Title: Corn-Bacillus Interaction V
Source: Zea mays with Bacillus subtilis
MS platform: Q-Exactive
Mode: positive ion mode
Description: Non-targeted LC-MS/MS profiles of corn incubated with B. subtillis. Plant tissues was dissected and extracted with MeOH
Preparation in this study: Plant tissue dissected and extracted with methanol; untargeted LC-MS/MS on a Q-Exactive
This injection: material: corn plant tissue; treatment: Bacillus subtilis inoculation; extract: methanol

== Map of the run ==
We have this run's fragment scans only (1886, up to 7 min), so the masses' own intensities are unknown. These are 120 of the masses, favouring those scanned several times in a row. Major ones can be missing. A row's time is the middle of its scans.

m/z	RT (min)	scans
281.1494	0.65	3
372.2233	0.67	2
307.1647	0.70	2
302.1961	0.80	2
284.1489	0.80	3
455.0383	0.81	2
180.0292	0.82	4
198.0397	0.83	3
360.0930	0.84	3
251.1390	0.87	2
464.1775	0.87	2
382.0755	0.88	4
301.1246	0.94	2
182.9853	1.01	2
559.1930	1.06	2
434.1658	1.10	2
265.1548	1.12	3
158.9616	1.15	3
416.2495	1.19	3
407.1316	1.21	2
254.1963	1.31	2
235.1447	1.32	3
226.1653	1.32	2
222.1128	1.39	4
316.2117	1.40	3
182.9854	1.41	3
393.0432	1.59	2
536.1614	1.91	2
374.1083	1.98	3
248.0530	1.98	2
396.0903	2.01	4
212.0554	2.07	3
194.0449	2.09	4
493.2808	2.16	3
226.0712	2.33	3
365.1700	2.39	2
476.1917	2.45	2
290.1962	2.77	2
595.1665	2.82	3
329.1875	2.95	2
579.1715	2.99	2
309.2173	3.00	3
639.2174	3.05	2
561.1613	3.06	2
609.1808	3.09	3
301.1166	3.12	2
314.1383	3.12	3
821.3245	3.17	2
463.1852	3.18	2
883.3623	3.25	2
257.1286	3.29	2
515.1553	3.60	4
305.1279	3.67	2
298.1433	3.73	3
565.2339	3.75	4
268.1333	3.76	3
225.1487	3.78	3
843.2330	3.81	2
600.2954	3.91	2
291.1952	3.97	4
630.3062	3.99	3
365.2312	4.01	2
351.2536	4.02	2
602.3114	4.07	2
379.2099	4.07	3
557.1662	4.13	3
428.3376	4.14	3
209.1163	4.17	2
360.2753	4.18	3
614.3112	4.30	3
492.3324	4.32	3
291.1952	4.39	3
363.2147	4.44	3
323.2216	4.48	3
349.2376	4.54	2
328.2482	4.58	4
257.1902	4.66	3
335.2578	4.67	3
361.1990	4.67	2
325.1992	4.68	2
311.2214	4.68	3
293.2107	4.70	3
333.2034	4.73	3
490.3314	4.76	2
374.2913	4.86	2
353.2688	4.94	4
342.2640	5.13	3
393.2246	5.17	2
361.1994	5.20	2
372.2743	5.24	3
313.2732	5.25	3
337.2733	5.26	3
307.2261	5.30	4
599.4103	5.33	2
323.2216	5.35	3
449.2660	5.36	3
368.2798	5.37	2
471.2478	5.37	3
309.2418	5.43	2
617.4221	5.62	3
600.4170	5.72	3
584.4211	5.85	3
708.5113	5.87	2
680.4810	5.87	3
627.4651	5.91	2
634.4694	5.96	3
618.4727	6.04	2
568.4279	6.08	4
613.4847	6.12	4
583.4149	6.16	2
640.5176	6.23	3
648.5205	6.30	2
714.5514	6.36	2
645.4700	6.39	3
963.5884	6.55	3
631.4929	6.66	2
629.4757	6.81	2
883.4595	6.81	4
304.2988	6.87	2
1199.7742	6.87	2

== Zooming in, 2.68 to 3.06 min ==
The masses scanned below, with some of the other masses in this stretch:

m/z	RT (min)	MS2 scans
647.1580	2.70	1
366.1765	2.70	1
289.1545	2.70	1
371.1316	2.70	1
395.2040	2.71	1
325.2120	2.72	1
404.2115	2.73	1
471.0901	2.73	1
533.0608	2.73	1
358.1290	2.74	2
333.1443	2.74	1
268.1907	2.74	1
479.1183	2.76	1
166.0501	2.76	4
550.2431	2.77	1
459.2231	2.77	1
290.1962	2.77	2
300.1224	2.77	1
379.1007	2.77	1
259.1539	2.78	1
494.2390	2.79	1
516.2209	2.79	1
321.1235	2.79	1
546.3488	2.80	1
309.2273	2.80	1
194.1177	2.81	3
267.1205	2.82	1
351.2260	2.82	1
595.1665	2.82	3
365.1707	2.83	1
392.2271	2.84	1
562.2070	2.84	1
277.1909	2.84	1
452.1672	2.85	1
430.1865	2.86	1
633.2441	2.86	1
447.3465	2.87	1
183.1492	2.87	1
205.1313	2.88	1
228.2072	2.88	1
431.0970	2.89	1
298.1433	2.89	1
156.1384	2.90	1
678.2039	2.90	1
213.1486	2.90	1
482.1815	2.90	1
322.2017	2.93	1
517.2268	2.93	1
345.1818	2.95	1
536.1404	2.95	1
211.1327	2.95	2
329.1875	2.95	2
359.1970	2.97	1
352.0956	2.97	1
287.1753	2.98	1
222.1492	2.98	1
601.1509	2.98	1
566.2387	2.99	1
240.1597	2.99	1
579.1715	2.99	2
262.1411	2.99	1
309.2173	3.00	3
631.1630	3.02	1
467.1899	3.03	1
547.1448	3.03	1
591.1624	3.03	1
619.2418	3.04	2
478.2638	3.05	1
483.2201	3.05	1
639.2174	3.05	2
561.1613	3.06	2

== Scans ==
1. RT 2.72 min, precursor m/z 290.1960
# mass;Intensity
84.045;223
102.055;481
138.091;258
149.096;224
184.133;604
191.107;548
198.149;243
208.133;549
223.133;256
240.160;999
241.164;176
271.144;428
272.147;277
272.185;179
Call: Precursor loses H2O to 272.185. Ranked ion formulas (unconfirmed): C14H28NO5+, score 0.87. Top candidate: [M+H]+ of C14H27NO5. Under C14H28NO5+: assigned product ions: 272.185 C14H26NO4+, 240.160 C13H22NO3+, 223.133 C13H19O3+, 208.133 C12H18NO2+, 198.149 C11H20NO2+, 191.107 C12H15O2+, 184.133 C10H18NO2+, 149.096 C10H13O+, 138.091 C8H12NO+, 102.055 C4H8NO2+, 84.045 C4H6NO+.

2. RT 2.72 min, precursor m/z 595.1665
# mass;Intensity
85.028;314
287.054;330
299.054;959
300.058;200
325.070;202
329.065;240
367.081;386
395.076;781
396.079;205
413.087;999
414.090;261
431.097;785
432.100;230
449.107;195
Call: Composition C27H31O15+; not identified further. (p = 1.00).
Assigned peaks:
449.107 C21H21O11+
431.097 C21H19O10+
413.087 C21H17O9+
367.081 C20H15O7+
329.065 C17H13O7+
325.070 C18H13O6+
299.054 C16H11O6+
287.054 C15H11O6+
85.028 C4H5O2+

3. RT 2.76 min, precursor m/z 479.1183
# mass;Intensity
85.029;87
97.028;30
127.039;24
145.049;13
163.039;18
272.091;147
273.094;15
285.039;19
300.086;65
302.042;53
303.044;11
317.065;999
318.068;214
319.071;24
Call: Level 2: Isorhamnetin-3-O-glucoside | C22H22O12 | [M+H]+ | COc1cc(-c2oc3cc(O)cc(O)c3c(=O)c2OC2OC(CO)C(O)C(O)C2O)ccc1O No standard was run, so an isomer is possible. Compound class: Flavonoids.
Assigned peaks:
317.065 C16H13O7+
285.039 C15H9O6+
145.049 C6H9O4+
127.039 C6H7O3+
97.028 C5H5O2+
85.029 C4H5O2+

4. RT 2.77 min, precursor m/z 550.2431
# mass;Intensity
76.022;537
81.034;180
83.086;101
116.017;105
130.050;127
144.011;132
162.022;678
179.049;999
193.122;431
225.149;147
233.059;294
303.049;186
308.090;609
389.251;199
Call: Likely formula C23H39N3O10S ([M+H]+, ion C23H40N3O10S+). (p = 0.94). Class: Carboxylic acids and derivatives.
Assigned peaks:
308.090 C10H18N3O6S+
303.049 C7H15N2O9S+
225.149 C13H21O3+
193.122 C12H17O2+
162.022 C5H8NO3S+
144.011 C5H6NO2S+
130.050 C5H8NO3+
116.017 C4H6NOS+
83.086 C6H11+
81.034 C5H5O+
76.022 C2H6NS+

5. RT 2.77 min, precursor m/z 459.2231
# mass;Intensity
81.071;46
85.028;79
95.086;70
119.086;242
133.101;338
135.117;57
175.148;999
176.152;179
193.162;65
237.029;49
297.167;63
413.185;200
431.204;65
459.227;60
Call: Likely formula C22H34O10 ([M+H]+, ion C22H35O10+). (p = 0.78).
Assigned peaks:
459.227 precursor
175.148 C13H19+
135.117 C10H15+
133.101 C10H13+
119.086 C9H11+
95.086 C7H11+
85.028 C4H5O2+
81.071 C6H9+

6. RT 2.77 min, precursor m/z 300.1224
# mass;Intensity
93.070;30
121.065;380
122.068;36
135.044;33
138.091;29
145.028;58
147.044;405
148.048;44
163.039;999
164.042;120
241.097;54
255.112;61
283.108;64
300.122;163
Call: C17H17NO4, [M+H]+: n-trans-caffeoyltyramine or an isomer (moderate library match). O=C(C=Cc1ccc(O)c(O)c1)NCCc1ccc(O)cc1. Belongs to Cinnamic acids and derivatives.
Assigned peaks:
300.122 precursor
163.039 C9H7O3+
145.028 C9H5O2+
138.091 C8H12NO+
135.044 C8H7O2+
121.065 C8H9O+
93.070 C7H9+

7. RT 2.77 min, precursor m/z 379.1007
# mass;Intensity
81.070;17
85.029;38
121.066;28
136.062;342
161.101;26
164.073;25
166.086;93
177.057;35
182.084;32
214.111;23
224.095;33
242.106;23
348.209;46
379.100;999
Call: Ion formula probably C16H20NaO9+. This ion alone may not settle the call.

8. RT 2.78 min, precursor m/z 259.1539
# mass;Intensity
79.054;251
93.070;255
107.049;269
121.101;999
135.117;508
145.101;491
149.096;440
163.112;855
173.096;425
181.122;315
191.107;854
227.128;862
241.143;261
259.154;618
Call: Likely formula C13H22O5 ([M+H]+, ion C13H23O5+). (p = 0.99).
Assigned peaks:
259.154 precursor
241.143 C13H21O4+
227.128 C12H19O4+
191.107 C12H15O2+
181.122 C11H17O2+
173.096 C12H13O+
163.112 C11H15O+
149.096 C10H13O+
145.101 C11H13+
135.117 C10H15+
107.049 C7H7O+
93.070 C7H9+
79.054 C6H7+

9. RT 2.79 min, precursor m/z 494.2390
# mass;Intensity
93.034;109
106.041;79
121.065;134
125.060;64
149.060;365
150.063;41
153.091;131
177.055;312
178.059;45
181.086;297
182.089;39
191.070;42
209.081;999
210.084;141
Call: Likely formula C25H32O9 ([M+NH4]+, ion C25H36NO9+). (p = 0.99).
Assigned peaks:
209.081 C11H13O4+
191.070 C11H11O3+
181.086 C10H13O3+
177.055 C10H9O3+
153.091 C9H13O2+
149.060 C9H9O2+
125.060 C7H9O2+
121.065 C8H9O+
93.034 C6H5O+
Possible structures for C25H32O9 [M+NH4]+ (probability):
0.12 COc1cc(C(OC(C)=O)C(C)Oc2c(OC)cc(C=CCO)cc2OC)cc(OC)c1OC
0.88 not listed

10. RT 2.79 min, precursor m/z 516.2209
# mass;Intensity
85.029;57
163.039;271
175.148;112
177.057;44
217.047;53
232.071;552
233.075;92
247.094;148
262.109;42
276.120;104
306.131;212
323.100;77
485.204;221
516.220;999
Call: Likely formula C25H35NO9 ([M+Na]+, ion C25H35NNaO9+). (p = 0.79).
Assigned peaks:
516.220 precursor
485.204 C24H32NNaO8+•
323.100 C15H17NO7+•
306.131 C14H21NNaO5+
276.120 C13H19NNaO4+
247.094 C12H16NaO4+
232.071 C11H13NaO4+•
217.047 C10H10NaO4+
175.148 C13H19+
163.039 C9H7O3+
85.029 C4H5O2+
Possible structures for C25H35NO9 [M+Na]+ (probability):
0.49 COc1cc(C(NCCO)C(CO)Oc2c(OC)cc(C=CCO)cc2OC)cc(OC)c1OC
0.51 not listed

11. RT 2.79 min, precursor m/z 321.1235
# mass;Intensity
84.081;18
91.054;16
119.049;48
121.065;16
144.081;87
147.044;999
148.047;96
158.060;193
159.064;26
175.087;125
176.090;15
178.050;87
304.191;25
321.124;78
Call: Likely formula C19H16N2O3 ([M+H]+, ion C19H17N2O3+). (p = 0.81).
Assigned peaks:
321.124 precursor
178.050 C9H8NO3+
175.087 C10H11N2O+
158.060 C10H8NO+
147.044 C9H7O2+
144.081 C10H10N+
119.049 C8H7O+

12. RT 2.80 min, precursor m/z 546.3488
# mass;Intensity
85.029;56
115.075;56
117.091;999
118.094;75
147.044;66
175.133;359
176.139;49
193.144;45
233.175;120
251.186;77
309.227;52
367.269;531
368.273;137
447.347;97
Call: Likely formula C24H48O12 ([M+NH4]+, ion C24H52NO12+). (p = 0.96).
Assigned peaks:
367.269 C18H39O7+
309.227 C15H33O6+
251.186 C12H27O5+
233.175 C12H25O4+
193.144 C9H21O4+
175.133 C9H19O3+
147.044 C9H7O2+
117.091 C6H13O2+
115.075 C6H11O2+
85.029 C4H5O2+
Possible structures for C24H48O12 [M+NH4]+ (probability):
0.08 CC(CO)OCC(C)OCC(C)OCC(C)OCC(C)OCC(C)OC1OC(CO)C(O)C(O)C1O (in silico)
0.08 CC(O)COC(C)COC(C)COC(C)COC(C)COC(C)COC1OC(CO)C(O)C(O)C1O (in silico)
0.84 not listed

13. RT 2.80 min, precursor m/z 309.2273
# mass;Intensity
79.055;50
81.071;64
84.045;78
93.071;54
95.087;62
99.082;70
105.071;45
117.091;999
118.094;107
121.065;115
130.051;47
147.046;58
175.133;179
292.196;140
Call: Tentatively PPG (5), CC(O)COC(C)COC(C)COC(C)COC(C)CO or a related isomer (C15H32O6, [M+H]+). (p = 0.51). Class: Organooxygen compounds.
Assigned peaks:
175.133 C9H19O3+
121.065 C8H9O+
117.091 C6H13O2+
105.071 C8H9+
95.087 C7H11+
93.071 C7H9+
81.071 C6H9+
79.055 C6H7+
Possible structures for C15H32O6 [M+H]+ (probability):
0.23 PPG (5), CC(O)COC(C)COC(C)COC(C)COC(C)CO
0.09 OCCCOCCCOCCCOCCCOCCCO
0.03 CC(O)COCC(C)OC(C)COCC(C)OC(C)CO
0.65 not listed

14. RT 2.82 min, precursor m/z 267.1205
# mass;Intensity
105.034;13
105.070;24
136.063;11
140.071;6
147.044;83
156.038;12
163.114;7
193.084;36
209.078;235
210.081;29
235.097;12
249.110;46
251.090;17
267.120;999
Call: Ion formula probably C12H20NaO5+. (p = 0.89).
Assigned peaks:
267.120 precursor
251.090 C11H16NaO5+
249.110 C12H18NaO4+
209.078 C9H14NaO4+
193.084 C9H14NaO3+
147.044 C9H7O2+
105.070 C8H9+
105.034 C7H5O+

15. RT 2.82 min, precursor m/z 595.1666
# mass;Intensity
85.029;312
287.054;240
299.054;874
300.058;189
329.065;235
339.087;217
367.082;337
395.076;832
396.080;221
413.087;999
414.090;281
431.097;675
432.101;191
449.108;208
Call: Composition C27H31O15+; not identified further. (p = 1.00).
Assigned peaks:
449.108 C21H21O11+
431.097 C21H19O10+
413.087 C21H17O9+
367.082 C20H15O7+
339.087 C19H15O6+
329.065 C17H13O7+
299.054 C16H11O6+
287.054 C15H11O6+
85.029 C4H5O2+

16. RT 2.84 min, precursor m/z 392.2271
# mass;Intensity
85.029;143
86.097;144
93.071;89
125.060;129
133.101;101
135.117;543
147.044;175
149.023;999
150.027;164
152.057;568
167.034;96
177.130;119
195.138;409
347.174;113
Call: By mass alone: 135.117 C10H15+, 133.101 C10H13+, 86.097 C5H12N+, 85.029 C4H5O2+.

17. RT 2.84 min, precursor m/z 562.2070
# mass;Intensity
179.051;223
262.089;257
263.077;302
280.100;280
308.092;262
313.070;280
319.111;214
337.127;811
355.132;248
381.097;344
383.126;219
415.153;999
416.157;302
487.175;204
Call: Precursor loses C2H5NO2 to 487.175.

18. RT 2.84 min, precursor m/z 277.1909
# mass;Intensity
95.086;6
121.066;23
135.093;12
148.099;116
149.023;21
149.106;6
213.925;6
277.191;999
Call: Ion formula probably C16H25N2O2+. (p = 0.73).
Assigned peaks:
277.191 precursor
148.099 C9H12N2+•
95.086 C7H11+
Possible structures for C16H24N2O2 [M+H]+ (probability):
0.12 CN1CCN(CCCC(C)(C)C(=O)O)c2ccccc21
0.88 not listed

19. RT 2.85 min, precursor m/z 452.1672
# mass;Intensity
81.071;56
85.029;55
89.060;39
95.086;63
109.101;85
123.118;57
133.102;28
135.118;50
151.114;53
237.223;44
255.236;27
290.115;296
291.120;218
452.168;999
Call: Ion formula probably C23H27NNaO7+. This ion alone may not settle the call. (p = 0.88).
Assigned peaks:
452.168 precursor
291.120 C14H20NaO5+
290.115 C17H17NNaO2+
109.101 C8H13+
95.086 C7H11+
89.060 C4H9O2+
85.029 C4H5O2+
81.071 C6H9+

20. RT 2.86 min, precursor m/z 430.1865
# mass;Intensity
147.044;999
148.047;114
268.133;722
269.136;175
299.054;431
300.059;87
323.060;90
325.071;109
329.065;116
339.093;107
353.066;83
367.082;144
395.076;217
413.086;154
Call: Composition C23H28NO7+; not identified further. (p = 0.90).
Assigned peaks:
329.065 C17H13O7+
299.054 C16H11O6+
268.133 C17H18NO2+
147.044 C9H7O2+

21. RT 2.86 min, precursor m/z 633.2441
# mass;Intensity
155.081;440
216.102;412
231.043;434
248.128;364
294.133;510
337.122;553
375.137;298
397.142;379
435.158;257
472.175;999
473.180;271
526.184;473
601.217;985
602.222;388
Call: Precursor loses CH4O to 601.217. Ranked ion formulas (unconfirmed): C26H41N4O12S+, score 0.15; C34H37N2O10+, score 0.09.

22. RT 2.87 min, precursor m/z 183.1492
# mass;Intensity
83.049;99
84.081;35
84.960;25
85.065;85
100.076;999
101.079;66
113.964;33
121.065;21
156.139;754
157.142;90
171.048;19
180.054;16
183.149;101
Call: Likely formula C10H18N2O ([M+H]+, ion C10H19N2O+). (p = 0.98).
Assigned peaks:
183.149 precursor
156.139 C9H18NO+
100.076 C5H10NO+
85.065 C5H9O+
83.049 C5H7O+

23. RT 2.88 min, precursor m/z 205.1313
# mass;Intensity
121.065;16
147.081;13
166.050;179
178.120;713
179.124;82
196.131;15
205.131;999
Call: Appears at about the same time as scan 22, and together they fit one molecule, C10H18N2O, as [M+H]+ there and [M+Na]+ here. The ion is then C10H18N2NaO+.
Assigned peaks:
205.131 precursor
178.120 C9H17NNaO+

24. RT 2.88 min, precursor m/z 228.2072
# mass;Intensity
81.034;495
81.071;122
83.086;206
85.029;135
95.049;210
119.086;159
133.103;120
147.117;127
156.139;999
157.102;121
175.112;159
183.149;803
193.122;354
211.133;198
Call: Ion formula probably C12H26N3O+. This scan alone may not settle the call. (p = 0.84).
Assigned peaks:
183.149 C10H19N2O+
156.139 C9H18NO+
119.086 C9H11+
95.049 C6H7O+
83.086 C6H11+
81.034 C5H5O+

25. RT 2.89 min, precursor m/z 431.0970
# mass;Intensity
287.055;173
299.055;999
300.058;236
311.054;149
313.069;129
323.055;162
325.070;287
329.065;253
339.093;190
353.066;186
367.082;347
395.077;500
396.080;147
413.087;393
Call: Composition C21H19O10+; not identified further. (p = 0.99). Class: Flavonoids.
Assigned peaks:
413.087 C21H17O9+
395.077 C21H15O8+
367.082 C20H15O7+
353.066 C19H13O7+
329.065 C17H13O7+
325.070 C18H13O6+
323.055 C18H11O6+
313.069 C17H13O6+
311.054 C17H11O6+
299.055 C16H11O6+
287.055 C15H11O6+

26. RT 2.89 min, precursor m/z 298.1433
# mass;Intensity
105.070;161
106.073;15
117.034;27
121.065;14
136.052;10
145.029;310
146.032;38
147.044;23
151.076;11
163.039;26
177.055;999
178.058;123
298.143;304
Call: Composition C18H20NO3+; not identified further. (p = 1.00). Class: Cinnamic acids and derivatives.
Assigned peaks:
298.143 precursor
177.055 C10H9O3+
145.029 C9H5O2+
105.070 C8H9+

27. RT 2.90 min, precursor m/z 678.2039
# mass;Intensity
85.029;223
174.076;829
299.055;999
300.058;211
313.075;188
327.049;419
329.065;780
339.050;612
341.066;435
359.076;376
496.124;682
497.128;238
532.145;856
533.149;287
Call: Likely formula C31H35NO16 ([M+H]+, ion C31H36NO16+). (p = 0.92).
Assigned peaks:
532.145 C25H26NO12+
496.124 C25H22NO10+
359.076 C18H15O8+
341.066 C18H13O7+
339.050 C18H11O7+
329.065 C17H13O7+
327.049 C17H11O7+
313.075 C10H17O11+
299.055 C16H11O6+
174.076 C7H12NO4+
85.029 C4H5O2+

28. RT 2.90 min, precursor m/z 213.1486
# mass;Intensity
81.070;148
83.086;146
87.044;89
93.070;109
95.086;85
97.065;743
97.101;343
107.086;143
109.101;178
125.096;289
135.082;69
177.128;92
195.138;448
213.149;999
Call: Composition C12H21O3+; not identified further. (p = 1.00).
Assigned peaks:
213.149 precursor
195.138 C12H19O2+
177.128 C12H17O+
125.096 C8H13O+
109.101 C8H13+
107.086 C8H11+
97.101 C7H13+
97.065 C6H9O+
95.086 C7H11+
93.070 C7H9+
87.044 C4H7O2+
83.086 C6H11+
81.070 C6H9+

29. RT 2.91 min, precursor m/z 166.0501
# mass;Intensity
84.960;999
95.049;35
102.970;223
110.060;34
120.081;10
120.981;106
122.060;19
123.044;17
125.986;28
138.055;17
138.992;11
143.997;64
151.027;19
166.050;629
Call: Probably not a sample metabolite as such: calcium adduct ion, CaC2H12N3O3+. (p = 0.59)

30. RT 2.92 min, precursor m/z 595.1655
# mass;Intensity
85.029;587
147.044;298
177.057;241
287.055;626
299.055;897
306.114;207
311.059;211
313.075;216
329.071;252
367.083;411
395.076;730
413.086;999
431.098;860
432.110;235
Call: Composition C27H31O15+; not identified further. This scan alone may not settle the call. (p = 0.97).
Assigned peaks:
431.098 C21H19O10+
413.086 C21H17O9+
367.083 C20H15O7+
329.071 C10H17O12+
311.059 C10H15O11+
299.055 C16H11O6+
287.055 C15H11O6+
147.044 C9H7O2+
85.029 C4H5O2+

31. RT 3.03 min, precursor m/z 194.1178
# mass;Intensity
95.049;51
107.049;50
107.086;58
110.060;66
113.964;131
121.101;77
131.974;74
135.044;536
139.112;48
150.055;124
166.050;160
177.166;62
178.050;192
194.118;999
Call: Ion formula probably C11H16NO2+. (p = 0.79).
Assigned peaks:
194.118 precursor
150.055 C8H8NO2+
139.112 C9H15O+
135.044 C8H7O2+
110.060 C6H8NO+
107.086 C8H11+
107.049 C7H7O+
95.049 C6H7O+

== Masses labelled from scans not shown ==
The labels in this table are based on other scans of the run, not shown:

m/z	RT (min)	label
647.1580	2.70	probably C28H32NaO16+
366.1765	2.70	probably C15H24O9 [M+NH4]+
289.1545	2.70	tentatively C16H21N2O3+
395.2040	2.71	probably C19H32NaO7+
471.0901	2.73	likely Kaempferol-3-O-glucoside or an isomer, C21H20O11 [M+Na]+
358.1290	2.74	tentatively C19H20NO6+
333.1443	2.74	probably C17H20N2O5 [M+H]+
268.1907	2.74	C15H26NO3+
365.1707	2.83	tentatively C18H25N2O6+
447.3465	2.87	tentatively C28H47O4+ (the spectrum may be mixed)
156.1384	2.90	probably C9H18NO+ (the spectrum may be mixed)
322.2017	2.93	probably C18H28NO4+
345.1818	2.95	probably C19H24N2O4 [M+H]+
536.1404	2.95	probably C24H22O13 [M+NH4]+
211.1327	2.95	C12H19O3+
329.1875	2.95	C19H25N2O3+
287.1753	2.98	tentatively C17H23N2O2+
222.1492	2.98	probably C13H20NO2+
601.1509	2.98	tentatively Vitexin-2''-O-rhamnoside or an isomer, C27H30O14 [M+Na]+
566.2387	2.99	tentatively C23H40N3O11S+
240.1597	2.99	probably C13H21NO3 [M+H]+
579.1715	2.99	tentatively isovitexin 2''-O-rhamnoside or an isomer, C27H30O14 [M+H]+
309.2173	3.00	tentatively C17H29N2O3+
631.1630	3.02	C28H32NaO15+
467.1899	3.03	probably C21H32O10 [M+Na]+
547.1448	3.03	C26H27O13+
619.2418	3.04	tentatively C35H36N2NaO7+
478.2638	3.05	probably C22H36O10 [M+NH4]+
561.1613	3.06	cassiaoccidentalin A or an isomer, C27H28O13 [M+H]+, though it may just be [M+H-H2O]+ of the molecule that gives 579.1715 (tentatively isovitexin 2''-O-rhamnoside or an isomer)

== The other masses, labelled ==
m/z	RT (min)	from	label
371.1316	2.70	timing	probably [M+Na]+ of the molecule that gives 366.1765 (C15H24O9)
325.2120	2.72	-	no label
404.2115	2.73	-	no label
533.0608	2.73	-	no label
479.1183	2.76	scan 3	putatively Isorhamnetin-3-O-glucoside or an isomer, C22H22O12 [M+H]+
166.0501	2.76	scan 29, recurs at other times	probably a calcium adduct ion (perhaps background, or a peak's tail)
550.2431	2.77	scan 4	probably C23H39N3O10S [M+H]+
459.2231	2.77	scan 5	probably C22H34O10 [M+H]+
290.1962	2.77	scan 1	no label
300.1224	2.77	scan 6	tentatively n-trans-caffeoyltyramine or an isomer, C17H17NO4 [M+H]+
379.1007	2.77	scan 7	tentatively C16H20NaO9+
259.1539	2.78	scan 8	probably C13H22O5 [M+H]+
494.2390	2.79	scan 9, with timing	probably [M+H]+ of the molecule that gives 516.2209 (C25H35NO9)
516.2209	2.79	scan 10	probably C25H35NO9 [M+Na]+
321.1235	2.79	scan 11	probably C19H16N2O3 [M+H]+
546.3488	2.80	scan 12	probably C24H48O12 [M+NH4]+
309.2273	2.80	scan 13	tentatively PPG (5) or an isomer, C15H32O6 [M+H]+, usually a lab contaminant
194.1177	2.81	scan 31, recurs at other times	tentatively C11H16NO2+ (perhaps background, or a peak's tail)
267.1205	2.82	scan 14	tentatively C12H20NaO5+
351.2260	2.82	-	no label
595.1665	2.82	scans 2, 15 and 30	C27H31O15+
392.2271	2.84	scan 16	no label
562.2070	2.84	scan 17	no label
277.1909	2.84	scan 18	tentatively C16H25N2O2+
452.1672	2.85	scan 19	tentatively C23H27NNaO7+
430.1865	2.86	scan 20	C23H28NO7+
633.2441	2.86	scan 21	no label
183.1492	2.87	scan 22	probably C10H18N2O [M+H]+
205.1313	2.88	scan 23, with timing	probably [M+Na]+ of the molecule that gives 183.1492 (C10H18N2O)
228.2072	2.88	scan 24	tentatively C12H26N3O+
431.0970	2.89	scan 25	C21H19O10+
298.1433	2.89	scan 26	C18H20NO3+
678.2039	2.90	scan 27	probably C31H35NO16 [M+H]+
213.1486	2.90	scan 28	C12H21O3+
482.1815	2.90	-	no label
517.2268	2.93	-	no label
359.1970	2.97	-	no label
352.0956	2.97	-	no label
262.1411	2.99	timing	probably [M+Na]+ of the molecule that gives 240.1597 (C13H21NO3)
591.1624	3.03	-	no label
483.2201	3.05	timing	probably [M+Na]+ of the molecule that gives 478.2638 (C22H36O10)
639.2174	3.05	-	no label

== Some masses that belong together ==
- At 2.70 min, 2 masses probably come from one molecule, C15H24O9: 366.1765 [M+NH4]+ and 371.1316 [M+Na]+.
- At 2.79 min, 2 masses probably come from one molecule, C25H35NO9: 516.2209 [M+Na]+ and 494.2390 [M+H]+.
- At 2.87 min, 2 masses probably come from one molecule, C10H18N2O: 183.1492 [M+H]+ and 205.1313 [M+Na]+.
- At 2.99 min, 2 masses probably come from one molecule, C13H21NO3: 240.1597 [M+H]+ and 262.1411 [M+Na]+.
- At 3.05 min, 2 masses probably come from one molecule, C22H36O10: 478.2638 [M+NH4]+ and 483.2201 [M+Na]+.